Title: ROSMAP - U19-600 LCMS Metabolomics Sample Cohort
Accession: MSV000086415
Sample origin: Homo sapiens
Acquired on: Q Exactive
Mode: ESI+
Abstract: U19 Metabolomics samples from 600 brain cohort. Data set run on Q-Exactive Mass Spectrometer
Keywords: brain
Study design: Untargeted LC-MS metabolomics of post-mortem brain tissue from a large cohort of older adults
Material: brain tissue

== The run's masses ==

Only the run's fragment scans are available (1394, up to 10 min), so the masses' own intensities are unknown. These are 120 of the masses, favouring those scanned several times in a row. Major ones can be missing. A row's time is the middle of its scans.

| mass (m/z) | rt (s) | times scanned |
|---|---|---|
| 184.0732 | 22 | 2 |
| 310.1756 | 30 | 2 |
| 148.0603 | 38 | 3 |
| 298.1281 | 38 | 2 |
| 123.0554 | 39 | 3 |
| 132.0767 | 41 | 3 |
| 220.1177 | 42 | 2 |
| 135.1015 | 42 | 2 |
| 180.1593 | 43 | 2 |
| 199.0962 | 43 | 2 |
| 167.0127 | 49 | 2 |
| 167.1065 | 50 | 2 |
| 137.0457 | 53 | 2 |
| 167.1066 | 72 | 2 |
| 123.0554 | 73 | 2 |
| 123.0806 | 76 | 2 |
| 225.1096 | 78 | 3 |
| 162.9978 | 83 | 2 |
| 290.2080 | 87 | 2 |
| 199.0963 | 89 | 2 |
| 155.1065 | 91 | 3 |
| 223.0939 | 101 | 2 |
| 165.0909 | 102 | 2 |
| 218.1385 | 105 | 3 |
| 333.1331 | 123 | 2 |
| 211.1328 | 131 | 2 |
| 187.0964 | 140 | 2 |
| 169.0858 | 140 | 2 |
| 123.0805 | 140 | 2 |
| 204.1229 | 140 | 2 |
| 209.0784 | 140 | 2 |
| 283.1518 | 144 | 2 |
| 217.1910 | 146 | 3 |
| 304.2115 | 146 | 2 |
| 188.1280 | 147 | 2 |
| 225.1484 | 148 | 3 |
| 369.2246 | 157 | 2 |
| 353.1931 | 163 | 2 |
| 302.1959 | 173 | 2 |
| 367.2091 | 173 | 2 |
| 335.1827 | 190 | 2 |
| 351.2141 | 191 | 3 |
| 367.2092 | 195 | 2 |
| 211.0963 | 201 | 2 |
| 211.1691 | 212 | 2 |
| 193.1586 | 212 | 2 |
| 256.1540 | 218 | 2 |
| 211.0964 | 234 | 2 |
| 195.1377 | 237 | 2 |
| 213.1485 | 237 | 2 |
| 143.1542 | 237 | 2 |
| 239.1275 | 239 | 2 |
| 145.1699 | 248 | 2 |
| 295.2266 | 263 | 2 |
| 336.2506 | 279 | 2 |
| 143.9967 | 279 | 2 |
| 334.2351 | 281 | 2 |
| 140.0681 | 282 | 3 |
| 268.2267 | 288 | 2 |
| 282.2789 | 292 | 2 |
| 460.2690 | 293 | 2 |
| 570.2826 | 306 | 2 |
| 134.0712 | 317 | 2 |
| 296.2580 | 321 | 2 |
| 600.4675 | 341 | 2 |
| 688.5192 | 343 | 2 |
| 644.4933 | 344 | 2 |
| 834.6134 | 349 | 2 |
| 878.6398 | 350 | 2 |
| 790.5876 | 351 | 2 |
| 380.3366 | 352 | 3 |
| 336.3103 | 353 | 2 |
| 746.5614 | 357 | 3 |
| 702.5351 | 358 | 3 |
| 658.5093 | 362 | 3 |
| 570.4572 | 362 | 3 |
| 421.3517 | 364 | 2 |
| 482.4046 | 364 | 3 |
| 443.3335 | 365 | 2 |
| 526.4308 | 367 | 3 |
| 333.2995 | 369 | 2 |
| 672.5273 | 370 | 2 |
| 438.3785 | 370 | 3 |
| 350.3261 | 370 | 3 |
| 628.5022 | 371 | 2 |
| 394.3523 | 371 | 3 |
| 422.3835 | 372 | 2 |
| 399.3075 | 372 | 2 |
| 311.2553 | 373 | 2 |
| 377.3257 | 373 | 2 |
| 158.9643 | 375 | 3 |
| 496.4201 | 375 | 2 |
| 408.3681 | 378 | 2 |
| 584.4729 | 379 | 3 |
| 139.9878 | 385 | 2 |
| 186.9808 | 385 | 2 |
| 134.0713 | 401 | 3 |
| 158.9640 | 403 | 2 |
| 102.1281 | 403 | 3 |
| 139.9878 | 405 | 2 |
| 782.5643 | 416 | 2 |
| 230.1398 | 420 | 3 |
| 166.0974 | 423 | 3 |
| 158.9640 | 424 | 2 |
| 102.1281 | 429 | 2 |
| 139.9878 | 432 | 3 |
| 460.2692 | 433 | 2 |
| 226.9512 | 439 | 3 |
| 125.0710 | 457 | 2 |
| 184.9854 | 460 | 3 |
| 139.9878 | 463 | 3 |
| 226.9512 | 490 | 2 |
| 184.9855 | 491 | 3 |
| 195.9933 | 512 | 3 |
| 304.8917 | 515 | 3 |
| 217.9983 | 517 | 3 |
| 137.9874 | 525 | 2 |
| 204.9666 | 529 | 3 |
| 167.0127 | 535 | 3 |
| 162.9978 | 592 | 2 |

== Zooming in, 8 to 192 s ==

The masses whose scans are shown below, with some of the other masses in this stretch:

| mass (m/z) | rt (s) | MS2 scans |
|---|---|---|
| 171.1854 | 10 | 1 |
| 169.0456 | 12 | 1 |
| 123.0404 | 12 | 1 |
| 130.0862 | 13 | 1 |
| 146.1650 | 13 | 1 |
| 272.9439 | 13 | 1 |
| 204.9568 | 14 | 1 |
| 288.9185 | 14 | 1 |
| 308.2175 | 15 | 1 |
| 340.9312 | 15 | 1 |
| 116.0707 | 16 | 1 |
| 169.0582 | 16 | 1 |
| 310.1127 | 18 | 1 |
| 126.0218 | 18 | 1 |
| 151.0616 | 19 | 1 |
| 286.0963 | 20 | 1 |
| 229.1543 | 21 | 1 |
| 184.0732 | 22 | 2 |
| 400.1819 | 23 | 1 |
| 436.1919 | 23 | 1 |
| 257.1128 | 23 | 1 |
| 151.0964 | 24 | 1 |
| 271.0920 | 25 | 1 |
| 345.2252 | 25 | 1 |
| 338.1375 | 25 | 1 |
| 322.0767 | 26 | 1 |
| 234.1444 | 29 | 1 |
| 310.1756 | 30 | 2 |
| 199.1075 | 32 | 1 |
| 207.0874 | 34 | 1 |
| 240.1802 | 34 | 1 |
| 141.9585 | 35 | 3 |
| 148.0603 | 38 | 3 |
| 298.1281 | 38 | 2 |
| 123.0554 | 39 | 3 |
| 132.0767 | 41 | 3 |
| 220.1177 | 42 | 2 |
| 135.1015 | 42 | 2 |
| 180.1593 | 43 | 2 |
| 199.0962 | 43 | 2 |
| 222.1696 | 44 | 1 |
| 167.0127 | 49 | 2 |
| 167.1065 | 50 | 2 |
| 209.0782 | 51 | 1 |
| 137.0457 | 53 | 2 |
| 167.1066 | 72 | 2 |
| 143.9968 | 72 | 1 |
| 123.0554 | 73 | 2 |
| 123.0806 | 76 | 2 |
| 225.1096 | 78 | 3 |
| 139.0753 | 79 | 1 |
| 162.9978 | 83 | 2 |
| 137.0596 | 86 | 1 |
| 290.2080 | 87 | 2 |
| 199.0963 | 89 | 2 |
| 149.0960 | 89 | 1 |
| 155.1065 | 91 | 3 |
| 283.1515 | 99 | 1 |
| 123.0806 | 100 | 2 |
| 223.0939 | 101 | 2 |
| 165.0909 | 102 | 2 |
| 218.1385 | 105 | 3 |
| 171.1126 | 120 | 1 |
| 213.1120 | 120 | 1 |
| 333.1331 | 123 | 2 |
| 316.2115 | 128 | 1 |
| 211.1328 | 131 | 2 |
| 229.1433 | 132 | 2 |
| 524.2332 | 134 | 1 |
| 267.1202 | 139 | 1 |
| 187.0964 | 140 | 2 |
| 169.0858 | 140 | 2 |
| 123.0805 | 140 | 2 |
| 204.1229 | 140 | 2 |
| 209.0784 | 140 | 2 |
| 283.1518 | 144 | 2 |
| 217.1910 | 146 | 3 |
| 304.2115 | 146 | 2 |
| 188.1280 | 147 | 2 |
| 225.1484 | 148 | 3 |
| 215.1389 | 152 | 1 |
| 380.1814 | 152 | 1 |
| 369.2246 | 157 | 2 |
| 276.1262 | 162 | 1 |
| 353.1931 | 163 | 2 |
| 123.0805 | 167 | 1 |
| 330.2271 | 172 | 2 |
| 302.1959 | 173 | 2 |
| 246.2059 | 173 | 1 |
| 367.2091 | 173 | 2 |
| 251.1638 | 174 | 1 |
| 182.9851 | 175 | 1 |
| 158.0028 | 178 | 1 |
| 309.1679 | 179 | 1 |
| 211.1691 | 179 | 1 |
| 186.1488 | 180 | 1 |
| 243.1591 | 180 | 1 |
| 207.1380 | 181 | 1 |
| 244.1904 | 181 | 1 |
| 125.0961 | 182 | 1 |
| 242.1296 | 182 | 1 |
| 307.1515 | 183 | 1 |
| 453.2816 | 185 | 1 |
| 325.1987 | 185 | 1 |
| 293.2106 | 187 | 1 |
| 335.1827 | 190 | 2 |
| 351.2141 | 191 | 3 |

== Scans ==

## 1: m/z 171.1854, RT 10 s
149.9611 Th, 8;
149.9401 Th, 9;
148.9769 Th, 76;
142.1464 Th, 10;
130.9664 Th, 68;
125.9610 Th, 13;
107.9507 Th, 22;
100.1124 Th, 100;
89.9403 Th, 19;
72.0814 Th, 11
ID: Ion C10H23N2+, likely [M+H]+ of C10H22N2; structure open. Some main peaks are unassigned, so the spectrum may be mixed.

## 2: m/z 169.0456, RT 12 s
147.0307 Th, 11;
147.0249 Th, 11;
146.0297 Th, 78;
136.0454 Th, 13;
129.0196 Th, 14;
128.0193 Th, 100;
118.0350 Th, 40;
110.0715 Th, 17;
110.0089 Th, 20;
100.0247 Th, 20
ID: Likely magnesium adduct ion: MgC5H9N2O3+. This scan alone may not settle the call. Estimated probability 0.91.

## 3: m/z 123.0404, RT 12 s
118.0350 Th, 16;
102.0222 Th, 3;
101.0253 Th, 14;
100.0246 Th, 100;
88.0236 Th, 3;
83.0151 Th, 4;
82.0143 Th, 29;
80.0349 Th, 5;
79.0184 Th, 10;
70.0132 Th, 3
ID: Likely magnesium adduct ion: MgC4H7N2O+. Estimated probability 0.60.

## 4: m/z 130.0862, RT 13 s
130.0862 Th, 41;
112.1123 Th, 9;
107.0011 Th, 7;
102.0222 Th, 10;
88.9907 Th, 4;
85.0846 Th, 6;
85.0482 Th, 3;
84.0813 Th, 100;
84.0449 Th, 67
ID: Ion C6H12NO2+, likely [M+H]+ of C6H11NO2; structure open. This scan alone may not settle the call. Estimated probability 0.91.
Possible structures for C6H11NO2 [M+H]+ (probability):
- Pipecolic acid, O=C(O)C1CCCCN1: 32%
- 2-(prop-1-en-2-ylamino)propanoic acid, C=C(C)NC(C)C(=O)O: 7%
- none of these: 61%
Fragment ions:
- 130.0862: C6H12NO2+ (precursor)
- 84.0813: C5H10N+ (loss of CH2O2)
- 84.0449: C4H6NO+ (loss of C2H6O)

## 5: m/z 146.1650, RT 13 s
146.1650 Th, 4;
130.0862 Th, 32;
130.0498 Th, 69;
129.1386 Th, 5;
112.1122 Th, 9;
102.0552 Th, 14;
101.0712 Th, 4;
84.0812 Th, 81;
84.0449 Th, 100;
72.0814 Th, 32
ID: Composition C7H20N3+; not identified further. Some main peaks are unassigned, so the spectrum may be mixed.

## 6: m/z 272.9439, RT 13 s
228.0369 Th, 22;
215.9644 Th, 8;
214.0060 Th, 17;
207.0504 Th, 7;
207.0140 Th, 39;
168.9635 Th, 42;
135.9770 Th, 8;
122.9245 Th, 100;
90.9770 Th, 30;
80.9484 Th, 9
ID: Likely inorganic or metal-containing ion. Estimated probability 0.80.

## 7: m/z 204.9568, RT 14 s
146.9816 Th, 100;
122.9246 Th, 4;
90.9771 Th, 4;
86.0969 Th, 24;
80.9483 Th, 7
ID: Likely inorganic or metal-containing ion. This scan alone may not settle the call. Estimated probability 0.78.

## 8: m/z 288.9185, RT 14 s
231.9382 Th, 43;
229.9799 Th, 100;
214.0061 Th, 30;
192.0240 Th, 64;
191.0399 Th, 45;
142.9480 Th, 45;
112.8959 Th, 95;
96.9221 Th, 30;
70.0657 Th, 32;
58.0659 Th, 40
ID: Likely inorganic or metal-containing ion. This scan alone may not settle the call. Estimated probability 0.70.

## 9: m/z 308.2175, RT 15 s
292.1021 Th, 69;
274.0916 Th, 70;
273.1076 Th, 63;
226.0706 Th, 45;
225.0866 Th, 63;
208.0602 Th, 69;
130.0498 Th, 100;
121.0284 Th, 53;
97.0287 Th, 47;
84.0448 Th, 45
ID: Tentative composition C13H30N3O5+. The call may need more than this one scan. Some main peaks are unassigned, so the spectrum may be mixed.

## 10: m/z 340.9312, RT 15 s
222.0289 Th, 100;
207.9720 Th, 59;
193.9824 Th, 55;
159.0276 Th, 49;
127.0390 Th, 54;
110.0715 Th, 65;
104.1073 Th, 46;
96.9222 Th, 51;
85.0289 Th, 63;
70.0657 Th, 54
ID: Fragments with one fitting formula: 127.0390 C6H7O3+, 110.0715 C5H8N3+, 104.1073 C5H14NO+, 85.0289 C4H5O2+. Formula: undetermined. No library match.

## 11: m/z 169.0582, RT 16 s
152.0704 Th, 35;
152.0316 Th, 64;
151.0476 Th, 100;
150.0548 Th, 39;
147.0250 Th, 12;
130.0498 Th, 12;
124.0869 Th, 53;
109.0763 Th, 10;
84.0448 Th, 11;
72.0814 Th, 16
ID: [M+Na]+ of C5H10N2O3; best candidate, uncertain: Glutamine, NC(=O)CCC(N)C(=O)O. Estimated probability 0.58.
Possible structures for C5H10N2O3 [M+Na]+ (probability):
- Glutamine, NC(=O)CCC(N)C(=O)O: 58%
- none of these: 42%
Fragment ions:
- 152.0316: C5H7NNaO3+ (loss of NH3)
- 151.0476: C5H8N2NaO2+ (loss of H2O)
- 130.0498: C5H8NO3+ (loss of H2NNa)
- 84.0448: C4H6NO+ (loss of CH4NNaO2)
- 72.0814: C4H10N+ (loss of CNNaO3)

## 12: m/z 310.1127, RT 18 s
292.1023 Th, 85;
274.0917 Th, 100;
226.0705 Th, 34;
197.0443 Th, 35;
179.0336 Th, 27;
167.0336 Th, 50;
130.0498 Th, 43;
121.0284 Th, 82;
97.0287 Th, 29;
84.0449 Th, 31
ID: [M+H]+ of C11H19NO9; best candidate, uncertain: N-acetylneuraminate, CC(=O)NC1C(O)CC(O)(C(=O)O)OC1C(O)C(O)CO. Estimated probability 0.62. Class: Organooxygen compounds.
Possible structures for C11H19NO9 [M+H]+ (probability):
- N-acetylneuraminate, CC(=O)NC1C(O)CC(O)(C(=O)O)OC1C(O)C(O)CO: 62%
- Aceneuramic acid, CC(=O)NC(C(O)CC(=O)C(=O)O)C(O)C(O)C(O)CO: 8%
- CC(=O)NC(C(O)C(O)CO)C1OC(O)(C(=O)O)CC1O: 4%
- CC(=O)NC1C(O)CC2(OC1C(O)C(O)CO)OC2(O)O: 3%
- none of these: 23%
Fragment ions:
- 292.1023: C11H18NO8+ (loss of H2O)
- 274.0917: C11H16NO7+ (loss of 2 H2O)
- 226.0705: C10H12NO5+
- 197.0443: C9H9O5+
- 179.0336: C9H7O4+
- 167.0336: C8H7O4+
- 130.0498: C5H8NO3+
- 121.0284: C7H5O2+
- 97.0287: C5H5O2+
- 84.0449: C4H6NO+

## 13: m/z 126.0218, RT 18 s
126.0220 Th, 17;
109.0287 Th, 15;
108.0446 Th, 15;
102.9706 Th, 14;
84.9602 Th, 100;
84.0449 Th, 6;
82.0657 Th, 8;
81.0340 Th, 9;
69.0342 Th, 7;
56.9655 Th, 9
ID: Composition C2H8NO3S+; not identified further. Some main peaks are unassigned, so the spectrum may be mixed.

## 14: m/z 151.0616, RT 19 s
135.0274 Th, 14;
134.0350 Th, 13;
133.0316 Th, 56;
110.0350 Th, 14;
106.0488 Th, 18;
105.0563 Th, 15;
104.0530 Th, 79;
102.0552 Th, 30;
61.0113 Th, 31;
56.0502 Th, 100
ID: Tentative composition C6H7N4O+. Some main peaks are unassigned, so the spectrum may be mixed.

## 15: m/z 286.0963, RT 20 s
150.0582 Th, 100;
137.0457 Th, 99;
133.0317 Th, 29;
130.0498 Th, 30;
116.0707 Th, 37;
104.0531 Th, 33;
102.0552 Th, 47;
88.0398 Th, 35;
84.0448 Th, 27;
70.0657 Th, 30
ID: Fragments with one fitting formula: 137.0457 C5H5N4O+, 130.0498 C5H8NO3+, 116.0707 C5H10NO2+, 102.0552 C4H8NO2+, 88.0398 C3H6NO2+, 84.0448 C4H6NO+. Tentative formulas, best first: C10H16N5O3S+, score 0.37. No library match.

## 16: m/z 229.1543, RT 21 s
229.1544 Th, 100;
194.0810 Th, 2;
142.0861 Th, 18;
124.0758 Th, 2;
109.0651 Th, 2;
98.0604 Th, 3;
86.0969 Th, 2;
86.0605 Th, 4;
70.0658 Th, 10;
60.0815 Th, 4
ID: Likely Tmap, CC(C(=O)N1CCCC1C(=O)[O-])[N+](C)(C)C (C11H21N2O3, [M]+). Estimated probability 0.77.
Possible structures for C11H20N2O3 [M]+ (probability):
- Tmap, CC(C(=O)N1CCCC1C(=O)[O-])[N+](C)(C)C: 77%
- none of these: 23%
Fragment ions:
- 229.1544: C11H21N2O3+ (precursor)
- 142.0861: C7H12NO2+ (loss of C4H9NO)
- 124.0758: C7H10NO+
- 109.0651: C7H9O+
- 98.0604: C5H8NO+
- 86.0969: C5H12N+
- 86.0605: C4H8NO+
- 70.0658: C4H8N+ pyrrolinium (proline/pyrrolidine immonium)
- 60.0815: C3H10N+ protonated trimethylamine

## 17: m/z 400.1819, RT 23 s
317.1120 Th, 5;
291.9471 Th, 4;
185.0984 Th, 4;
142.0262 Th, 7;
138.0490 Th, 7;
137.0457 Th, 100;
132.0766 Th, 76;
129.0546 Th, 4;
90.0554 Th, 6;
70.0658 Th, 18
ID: Fragments with one fitting formula: 137.0457 C5H5N4O+, 90.0554 C3H8NO2+. Formula: undetermined. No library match.

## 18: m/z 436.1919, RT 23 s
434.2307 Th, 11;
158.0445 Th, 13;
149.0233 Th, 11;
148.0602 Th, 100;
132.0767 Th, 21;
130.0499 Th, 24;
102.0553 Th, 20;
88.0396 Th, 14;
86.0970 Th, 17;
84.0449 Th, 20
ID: Fragments with one fitting formula: 149.0233 C8H5O3+, 130.0499 C5H8NO3+, 102.0553 C4H8NO2+, 88.0396 C3H6NO2+, 86.0970 C5H12N+, 84.0449 C4H6NO+. Formula: undetermined. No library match.

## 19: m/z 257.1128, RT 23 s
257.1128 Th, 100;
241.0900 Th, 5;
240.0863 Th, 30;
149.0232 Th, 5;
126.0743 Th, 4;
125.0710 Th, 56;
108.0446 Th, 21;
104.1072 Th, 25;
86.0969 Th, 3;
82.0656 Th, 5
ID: [M+H]+ of C11H16N2O5; best candidate, uncertain: 1-(beta-Ribofuranosyl)-1,4-dihydronicotinamide, NC(=O)C1=CN(C2OC(CO)C(O)C2O)C=CC1. Estimated probability 0.53. Class: Organooxygen compounds.
Possible structures for C11H16N2O5 [M+H]+ (probability):
- 1-(beta-Ribofuranosyl)-1,4-dihydronicotinamide, NC(=O)C1=CN(C2OC(CO)C(O)C2O)C=CC1: 53%
- O=C(NC1OC(CO)C(O)C1O)C1=CN=CCC1: 4%
- none of these: 43%
Fragment ions:
- 257.1128: C11H17N2O5+ (precursor)
- 240.0863: C11H14NO5+ (loss of NH3)
- 149.0232: C8H5O3+
- 125.0710: C6H9N2O+
- 108.0446: C6H6NO+
- 104.1072: C5H14NO+
- 86.0969: C5H12N+
- 82.0656: C5H8N+

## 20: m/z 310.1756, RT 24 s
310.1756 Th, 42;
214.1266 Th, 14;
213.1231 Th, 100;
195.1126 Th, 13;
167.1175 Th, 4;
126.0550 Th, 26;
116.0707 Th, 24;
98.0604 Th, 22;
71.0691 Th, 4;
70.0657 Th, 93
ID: Likely Pro-Pro-Pro, O=C(O)C1CCCN1C(=O)C1CCCN1C(=O)C1CCCN1 or a close isomer (C15H23N3O4, [M+H]+). Estimated probability 0.78. Class: Polypeptides.
Fragment ions:
- 310.1756: C15H24N3O4+ (precursor)
- 213.1231: C10H17N2O3+ (loss of C5H7NO)
- 195.1126: C10H15N2O2+
- 167.1175: C9H15N2O+
- 126.0550: C6H8NO2+
- 116.0707: C5H10NO2+
- 98.0604: C5H8NO+
- 70.0657: C4H8N+

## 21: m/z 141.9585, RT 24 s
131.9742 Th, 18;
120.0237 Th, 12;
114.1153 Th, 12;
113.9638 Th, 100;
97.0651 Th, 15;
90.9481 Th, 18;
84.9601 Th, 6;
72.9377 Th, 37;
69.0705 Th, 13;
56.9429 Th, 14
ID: Likely inorganic or metal-containing ion. Estimated probability 0.80.

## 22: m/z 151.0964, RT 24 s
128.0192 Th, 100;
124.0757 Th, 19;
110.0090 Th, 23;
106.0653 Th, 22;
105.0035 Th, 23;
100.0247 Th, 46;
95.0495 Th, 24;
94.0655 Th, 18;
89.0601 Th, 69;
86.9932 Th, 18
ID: Composition C6H15O4+; not identified further. Some main peaks are unassigned, so the spectrum may be mixed.

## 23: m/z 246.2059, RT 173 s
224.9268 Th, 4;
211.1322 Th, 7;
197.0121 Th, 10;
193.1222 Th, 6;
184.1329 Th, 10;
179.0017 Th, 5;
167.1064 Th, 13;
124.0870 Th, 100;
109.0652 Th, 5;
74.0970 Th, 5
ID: Tentative composition C13H28NO3+. This scan alone may not settle the call.

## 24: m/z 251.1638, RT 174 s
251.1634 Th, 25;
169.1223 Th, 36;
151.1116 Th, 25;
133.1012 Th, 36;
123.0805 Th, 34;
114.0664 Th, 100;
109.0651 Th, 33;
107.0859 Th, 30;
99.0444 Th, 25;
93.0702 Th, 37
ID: Composition C15H23O3+; not identified further. Estimated probability 1.00.
Fragment ions:
- 251.1634: C15H23O3+ (precursor)
- 169.1223: C10H17O2+ (loss of C5H6O)
- 151.1116: C10H15O+
- 133.1012: C10H13+
- 123.0805: C8H11O+
- 109.0651: C7H9O+
- 107.0859: C8H11+
- 99.0444: C5H7O2+
- 93.0702: C7H9+

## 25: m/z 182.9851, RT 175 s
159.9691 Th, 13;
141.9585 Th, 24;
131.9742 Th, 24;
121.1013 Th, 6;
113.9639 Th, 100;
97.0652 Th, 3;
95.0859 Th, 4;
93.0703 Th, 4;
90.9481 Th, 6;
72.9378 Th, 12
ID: Likely inorganic or metal-containing ion. Estimated probability 0.80.

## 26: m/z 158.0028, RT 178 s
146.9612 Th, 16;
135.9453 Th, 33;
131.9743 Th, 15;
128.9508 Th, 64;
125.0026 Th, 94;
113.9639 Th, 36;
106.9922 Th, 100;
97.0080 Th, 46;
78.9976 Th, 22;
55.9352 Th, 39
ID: Likely iron adduct ion: FeC5H10O2+. This scan alone may not settle the call. Estimated probability 0.95.

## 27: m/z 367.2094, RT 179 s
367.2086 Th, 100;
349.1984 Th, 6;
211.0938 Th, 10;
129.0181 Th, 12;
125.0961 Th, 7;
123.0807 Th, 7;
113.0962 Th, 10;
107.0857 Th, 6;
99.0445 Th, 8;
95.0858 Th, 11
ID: Tentative composition C18H32NaO6+. This scan alone may not settle the call. Estimated probability 0.68.
Fragment ions:
- 367.2086: C18H32NaO6+ (precursor)
- 349.1984: C18H30NaO5+ (loss of H2O)
- 211.0938: C9H16NaO4+
- 129.0181: C5H5O4+
- 125.0961: C8H13O+
- 123.0807: C8H11O+
- 113.0962: C7H13O+
- 107.0857: C8H11+
- 99.0445: C5H7O2+
- 95.0858: C7H11+

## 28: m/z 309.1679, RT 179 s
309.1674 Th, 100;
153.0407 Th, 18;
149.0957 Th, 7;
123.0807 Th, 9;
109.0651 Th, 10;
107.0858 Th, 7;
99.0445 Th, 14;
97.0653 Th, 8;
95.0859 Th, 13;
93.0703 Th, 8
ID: Tentative composition C15H26NaO5+. Another ion of the same compound would help confirm this. Estimated probability 0.71.
Fragment ions:
- 309.1674: C15H26NaO5+ (precursor)
- 149.0957: C10H13O+
- 123.0807: C8H11O+
- 109.0651: C7H9O+
- 107.0858: C8H11+
- 99.0445: C5H7O2+
- 97.0653: C6H9O+
- 95.0859: C7H11+
- 93.0703: C7H9+

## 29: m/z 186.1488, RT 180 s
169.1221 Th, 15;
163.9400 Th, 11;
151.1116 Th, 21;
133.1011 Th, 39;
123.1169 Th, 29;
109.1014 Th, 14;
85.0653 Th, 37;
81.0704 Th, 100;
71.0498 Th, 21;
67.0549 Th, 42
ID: Ion C10H20NO2+, likely [M+NH4]+ of C10H16O2; structure open. Estimated probability 0.80.
Fragment ions:
- 169.1221: C10H17O2+ (loss of NH3)
- 151.1116: C10H15O+ (loss of H2O + NH3)
- 133.1011: C10H13+ (loss of 2 H2O + NH3)
- 123.1169: C9H15+ (loss of CH5NO2)
- 109.1014: C8H13+ (loss of C2H7NO2)
- 85.0653: C5H9O+
- 81.0704: C6H9+
- 71.0498: C4H7O+
- 67.0549: C5H7+

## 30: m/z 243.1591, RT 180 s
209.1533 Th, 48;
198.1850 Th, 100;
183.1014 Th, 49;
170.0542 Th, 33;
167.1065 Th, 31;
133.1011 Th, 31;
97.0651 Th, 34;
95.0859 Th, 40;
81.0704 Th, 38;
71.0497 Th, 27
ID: Ion C13H23O4+, likely [M+H]+ of C13H22O4; structure open. Estimated probability 0.80.
Fragment ions:
- 183.1014: C10H15O3+ (loss of C3H8O)
- 167.1065: C10H15O2+ (loss of C3H8O2)
- 133.1011: C10H13+
- 97.0651: C6H9O+
- 95.0859: C7H11+
- 81.0704: C6H9+
- 71.0497: C4H7O+

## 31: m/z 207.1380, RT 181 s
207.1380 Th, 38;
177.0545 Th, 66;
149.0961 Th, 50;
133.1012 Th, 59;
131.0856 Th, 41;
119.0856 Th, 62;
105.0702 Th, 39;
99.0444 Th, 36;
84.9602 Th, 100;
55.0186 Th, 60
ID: Composition C13H19O2+; not identified further. Estimated probability 1.00.
Fragment ions:
- 207.1380: C13H19O2+ (precursor)
- 149.0961: C10H13O+ (loss of C3H6O)
- 133.1012: C10H13+ (loss of C3H6O2)
- 131.0856: C10H11+ (loss of C3H8O2)
- 119.0856: C9H11+ (loss of C4H8O2)
- 105.0702: C8H9+
- 99.0444: C5H7O2+
- 55.0186: C3H3O+

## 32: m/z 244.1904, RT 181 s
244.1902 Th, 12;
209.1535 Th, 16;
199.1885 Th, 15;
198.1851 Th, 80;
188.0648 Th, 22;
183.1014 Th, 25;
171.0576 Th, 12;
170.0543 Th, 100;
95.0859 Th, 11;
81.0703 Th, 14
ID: Composition C13H26NO3+; not identified further. Some main peaks are unassigned, so the spectrum may be mixed.

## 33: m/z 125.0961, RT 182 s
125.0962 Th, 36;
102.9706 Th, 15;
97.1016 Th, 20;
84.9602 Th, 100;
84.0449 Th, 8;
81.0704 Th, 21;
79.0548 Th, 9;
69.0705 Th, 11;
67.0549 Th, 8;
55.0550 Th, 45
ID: Ion C8H13O+, likely [M+H]+ of C8H12O; structure open.

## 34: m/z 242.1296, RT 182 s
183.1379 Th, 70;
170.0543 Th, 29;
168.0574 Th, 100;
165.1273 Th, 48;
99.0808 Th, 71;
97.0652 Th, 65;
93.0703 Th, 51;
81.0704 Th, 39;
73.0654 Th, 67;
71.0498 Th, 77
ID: Fragments with one fitting formula: 165.1273 C11H17O+, 99.0808 C6H11O+, 97.0652 C6H9O+, 93.0703 C7H9+, 81.0704 C6H9+. Formula: undetermined. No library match.

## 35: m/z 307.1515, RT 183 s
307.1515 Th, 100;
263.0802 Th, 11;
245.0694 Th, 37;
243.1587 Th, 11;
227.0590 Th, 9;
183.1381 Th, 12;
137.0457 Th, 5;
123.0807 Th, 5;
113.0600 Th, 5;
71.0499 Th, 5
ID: Ion C15H24NaO5+, likely [M+Na]+ of C15H24O5; structure open.

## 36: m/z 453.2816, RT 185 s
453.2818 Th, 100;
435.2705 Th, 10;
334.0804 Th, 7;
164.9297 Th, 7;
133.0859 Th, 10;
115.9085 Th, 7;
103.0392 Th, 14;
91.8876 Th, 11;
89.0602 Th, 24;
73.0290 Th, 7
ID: Fragments with one fitting formula: 133.0859 C6H13O3+, 103.0392 C4H7O3+, 89.0602 C4H9O2+. Formula: undetermined. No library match.

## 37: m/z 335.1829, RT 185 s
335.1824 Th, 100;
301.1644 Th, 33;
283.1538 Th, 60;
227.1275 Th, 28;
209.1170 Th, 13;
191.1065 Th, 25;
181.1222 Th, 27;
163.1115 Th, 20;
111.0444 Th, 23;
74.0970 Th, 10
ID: Ion C17H28NaO5+, likely [M+Na]+ of C17H28O5; structure open. This scan alone may not settle the call. Estimated probability 0.71.
Possible structures for C17H28O5 [M+Na]+ (probability):
- Arteether, CCOC1OC2OC3(C)CCC4C(C)CCC(C1C)C24OO3: 24%
- none of these: 76%
Fragment ions:
- 335.1824: C17H28NaO5+ (precursor)
- 283.1538: C15H23O5+ (loss of C2H5Na)
- 227.1275: C12H19O4+
- 209.1170: C12H17O3+
- 191.1065: C12H15O2+
- 181.1222: C11H17O2+
- 163.1115: C11H15O+
- 111.0444: C6H7O2+

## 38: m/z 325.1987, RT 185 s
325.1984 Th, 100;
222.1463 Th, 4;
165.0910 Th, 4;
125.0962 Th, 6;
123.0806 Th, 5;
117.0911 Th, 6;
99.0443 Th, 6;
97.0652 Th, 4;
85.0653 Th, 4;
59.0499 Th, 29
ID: Tentative composition C16H30NaO5+. Another ion of the same compound would help confirm this. Estimated probability 0.52.
Fragment ions:
- 325.1984: C16H30NaO5+ (precursor)
- 165.0910: C10H13O2+
- 125.0962: C8H13O+
- 123.0806: C8H11O+
- 117.0911: C6H13O2+
- 99.0443: C5H7O2+
- 97.0652: C6H9O+
- 85.0653: C5H9O+
- 59.0499: C3H7O+

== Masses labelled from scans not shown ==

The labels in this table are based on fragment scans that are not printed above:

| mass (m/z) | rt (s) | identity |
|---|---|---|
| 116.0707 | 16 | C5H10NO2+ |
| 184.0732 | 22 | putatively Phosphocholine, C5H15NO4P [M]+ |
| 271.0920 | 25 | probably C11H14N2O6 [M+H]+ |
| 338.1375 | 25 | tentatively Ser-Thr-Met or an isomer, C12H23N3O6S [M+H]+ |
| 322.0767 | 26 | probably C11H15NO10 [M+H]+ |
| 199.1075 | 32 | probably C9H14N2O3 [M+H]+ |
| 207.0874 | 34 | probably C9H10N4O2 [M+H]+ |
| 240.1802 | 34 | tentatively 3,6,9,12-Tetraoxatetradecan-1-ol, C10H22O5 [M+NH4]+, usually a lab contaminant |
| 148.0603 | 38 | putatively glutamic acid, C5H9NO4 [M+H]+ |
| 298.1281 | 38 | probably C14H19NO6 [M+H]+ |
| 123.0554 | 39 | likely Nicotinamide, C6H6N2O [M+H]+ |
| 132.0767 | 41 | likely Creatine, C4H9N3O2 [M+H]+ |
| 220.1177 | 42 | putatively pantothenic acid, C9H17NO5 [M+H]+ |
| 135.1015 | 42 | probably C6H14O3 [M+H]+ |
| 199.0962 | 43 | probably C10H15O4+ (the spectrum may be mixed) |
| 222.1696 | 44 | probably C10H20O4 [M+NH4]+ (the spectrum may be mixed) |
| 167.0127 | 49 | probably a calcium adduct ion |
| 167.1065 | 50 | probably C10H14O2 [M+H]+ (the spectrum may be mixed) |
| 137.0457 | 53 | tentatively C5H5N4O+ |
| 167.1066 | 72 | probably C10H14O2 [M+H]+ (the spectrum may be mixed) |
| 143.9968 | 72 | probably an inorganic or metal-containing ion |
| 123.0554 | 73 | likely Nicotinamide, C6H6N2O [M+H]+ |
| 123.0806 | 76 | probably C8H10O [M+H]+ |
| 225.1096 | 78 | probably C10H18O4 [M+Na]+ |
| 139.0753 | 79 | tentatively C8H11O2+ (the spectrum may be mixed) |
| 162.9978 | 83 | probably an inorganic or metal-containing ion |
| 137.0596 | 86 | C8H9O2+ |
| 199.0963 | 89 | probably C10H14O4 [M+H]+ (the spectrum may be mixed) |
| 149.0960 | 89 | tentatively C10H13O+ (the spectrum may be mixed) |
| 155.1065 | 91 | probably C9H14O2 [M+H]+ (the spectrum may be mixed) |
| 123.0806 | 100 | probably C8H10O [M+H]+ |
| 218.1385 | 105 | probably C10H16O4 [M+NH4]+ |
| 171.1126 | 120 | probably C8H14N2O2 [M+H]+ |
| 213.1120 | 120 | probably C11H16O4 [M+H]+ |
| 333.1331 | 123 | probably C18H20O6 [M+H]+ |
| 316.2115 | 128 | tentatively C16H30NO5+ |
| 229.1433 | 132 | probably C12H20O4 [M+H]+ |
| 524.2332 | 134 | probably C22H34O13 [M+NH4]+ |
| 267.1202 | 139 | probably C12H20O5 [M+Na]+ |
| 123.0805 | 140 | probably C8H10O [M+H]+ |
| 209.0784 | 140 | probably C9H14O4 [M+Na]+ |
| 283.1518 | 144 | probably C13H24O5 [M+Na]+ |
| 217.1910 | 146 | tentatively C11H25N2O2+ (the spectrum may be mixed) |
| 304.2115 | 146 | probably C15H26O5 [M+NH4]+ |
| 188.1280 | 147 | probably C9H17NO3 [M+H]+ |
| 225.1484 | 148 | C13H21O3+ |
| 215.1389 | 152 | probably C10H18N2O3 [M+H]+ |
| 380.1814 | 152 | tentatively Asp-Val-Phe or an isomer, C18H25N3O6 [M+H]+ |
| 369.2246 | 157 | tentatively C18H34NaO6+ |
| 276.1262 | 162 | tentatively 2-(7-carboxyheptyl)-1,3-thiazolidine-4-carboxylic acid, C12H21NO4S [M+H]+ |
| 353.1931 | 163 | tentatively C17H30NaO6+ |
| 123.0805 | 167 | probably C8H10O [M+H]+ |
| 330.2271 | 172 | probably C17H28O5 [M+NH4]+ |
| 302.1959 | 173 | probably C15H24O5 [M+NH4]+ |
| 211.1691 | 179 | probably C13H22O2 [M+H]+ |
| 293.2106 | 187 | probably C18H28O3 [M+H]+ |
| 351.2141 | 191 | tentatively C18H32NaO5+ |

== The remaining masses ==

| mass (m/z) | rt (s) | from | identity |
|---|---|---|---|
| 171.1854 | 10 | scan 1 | probably C10H22N2 [M+H]+ (the spectrum may be mixed) |
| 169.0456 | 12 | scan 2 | probably a magnesium adduct ion |
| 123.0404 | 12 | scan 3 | probably a magnesium adduct ion |
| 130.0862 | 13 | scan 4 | probably C6H11NO2 [M+H]+ |
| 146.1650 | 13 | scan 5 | probably C7H20N3+ (the spectrum may be mixed) |
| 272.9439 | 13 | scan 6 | probably an inorganic or metal-containing ion |
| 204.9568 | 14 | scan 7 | probably an inorganic or metal-containing ion |
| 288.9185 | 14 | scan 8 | probably an inorganic or metal-containing ion |
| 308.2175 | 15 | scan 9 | tentatively C13H30N3O5+ (the spectrum may be mixed) |
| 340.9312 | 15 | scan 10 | no label |
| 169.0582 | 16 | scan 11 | tentatively Glutamine, C5H10N2O3 [M+Na]+ |
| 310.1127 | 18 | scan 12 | tentatively N-acetylneuraminate, C11H19NO9 [M+H]+ |
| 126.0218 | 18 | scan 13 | probably C2H8NO3S+ (the spectrum may be mixed) |
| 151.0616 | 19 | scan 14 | tentatively C6H7N4O+ (the spectrum may be mixed) |
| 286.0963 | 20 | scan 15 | no label |
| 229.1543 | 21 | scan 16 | likely Tmap, C11H21N2O3 [M]+ |
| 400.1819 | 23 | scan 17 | no label |
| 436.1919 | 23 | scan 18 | no label |
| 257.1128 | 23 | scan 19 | tentatively 1-(beta-Ribofuranosyl)-1,4-dihydronicotinamide, C11H16N2O5 [M+H]+ |
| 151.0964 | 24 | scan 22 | probably C6H15O4+ (the spectrum may be mixed) |
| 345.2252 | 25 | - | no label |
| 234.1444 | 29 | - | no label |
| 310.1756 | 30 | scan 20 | likely Pro-Pro-Pro or an isomer, C15H23N3O4 [M+H]+ |
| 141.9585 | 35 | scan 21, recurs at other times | probably an inorganic or metal-containing ion (perhaps background, or a peak's tail) |
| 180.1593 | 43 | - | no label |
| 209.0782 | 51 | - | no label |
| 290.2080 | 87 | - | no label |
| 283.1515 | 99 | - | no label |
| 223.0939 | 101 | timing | probably [M+Na]+ of the molecule that gives 218.1385 (C10H16O4) |
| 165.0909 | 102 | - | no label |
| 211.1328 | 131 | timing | probably [M+H-H2O]+ of the molecule that gives 229.1433 (C12H20O4) |
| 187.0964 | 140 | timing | probably [M+H]+ of the molecule that gives 209.0784 (C9H14O4) |
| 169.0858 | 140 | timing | probably [M+H-H2O]+ of the molecule that gives 209.0784 (C9H14O4) |
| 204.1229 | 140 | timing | probably [M+NH4]+ of the molecule that gives 209.0784 (C9H14O4) |
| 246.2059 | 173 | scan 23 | tentatively C13H28NO3+ |
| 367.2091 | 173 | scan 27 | tentatively C18H32NaO6+ |
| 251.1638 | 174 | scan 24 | C15H23O3+ |
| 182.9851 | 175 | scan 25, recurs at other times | probably an inorganic or metal-containing ion (perhaps background, or a peak's tail) |
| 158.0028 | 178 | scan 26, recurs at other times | probably an iron adduct ion (perhaps background, or a peak's tail) |
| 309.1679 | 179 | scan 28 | tentatively C15H26NaO5+ |
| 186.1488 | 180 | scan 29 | probably C10H16O2 [M+NH4]+ |
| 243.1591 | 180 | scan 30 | probably C13H22O4 [M+H]+ |
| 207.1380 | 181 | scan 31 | C13H19O2+ |
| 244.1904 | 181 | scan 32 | probably C13H26NO3+ (the spectrum may be mixed) |
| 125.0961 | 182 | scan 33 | probably C8H12O [M+H]+ |
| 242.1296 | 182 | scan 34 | no label |
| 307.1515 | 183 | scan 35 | probably C15H24O5 [M+Na]+ |
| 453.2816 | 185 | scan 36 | no label |
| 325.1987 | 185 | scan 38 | tentatively C16H30NaO5+ |
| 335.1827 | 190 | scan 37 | probably C17H28O5 [M+Na]+ |

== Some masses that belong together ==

- At 105 s, 2 masses probably come from one molecule, C10H16O4: 218.1385 [M+NH4]+ and 223.0939 [M+Na]+.
- At 132 s, 2 masses probably come from one molecule, C12H20O4: 229.1433 [M+H]+ and 211.1328 [M+H-H2O]+.
- At 140 s, 4 masses probably come from one molecule, C9H14O4: 209.0784 [M+Na]+, 187.0964 [M+H]+, 204.1229 [M+NH4]+ and 169.0858 [M+H-H2O]+.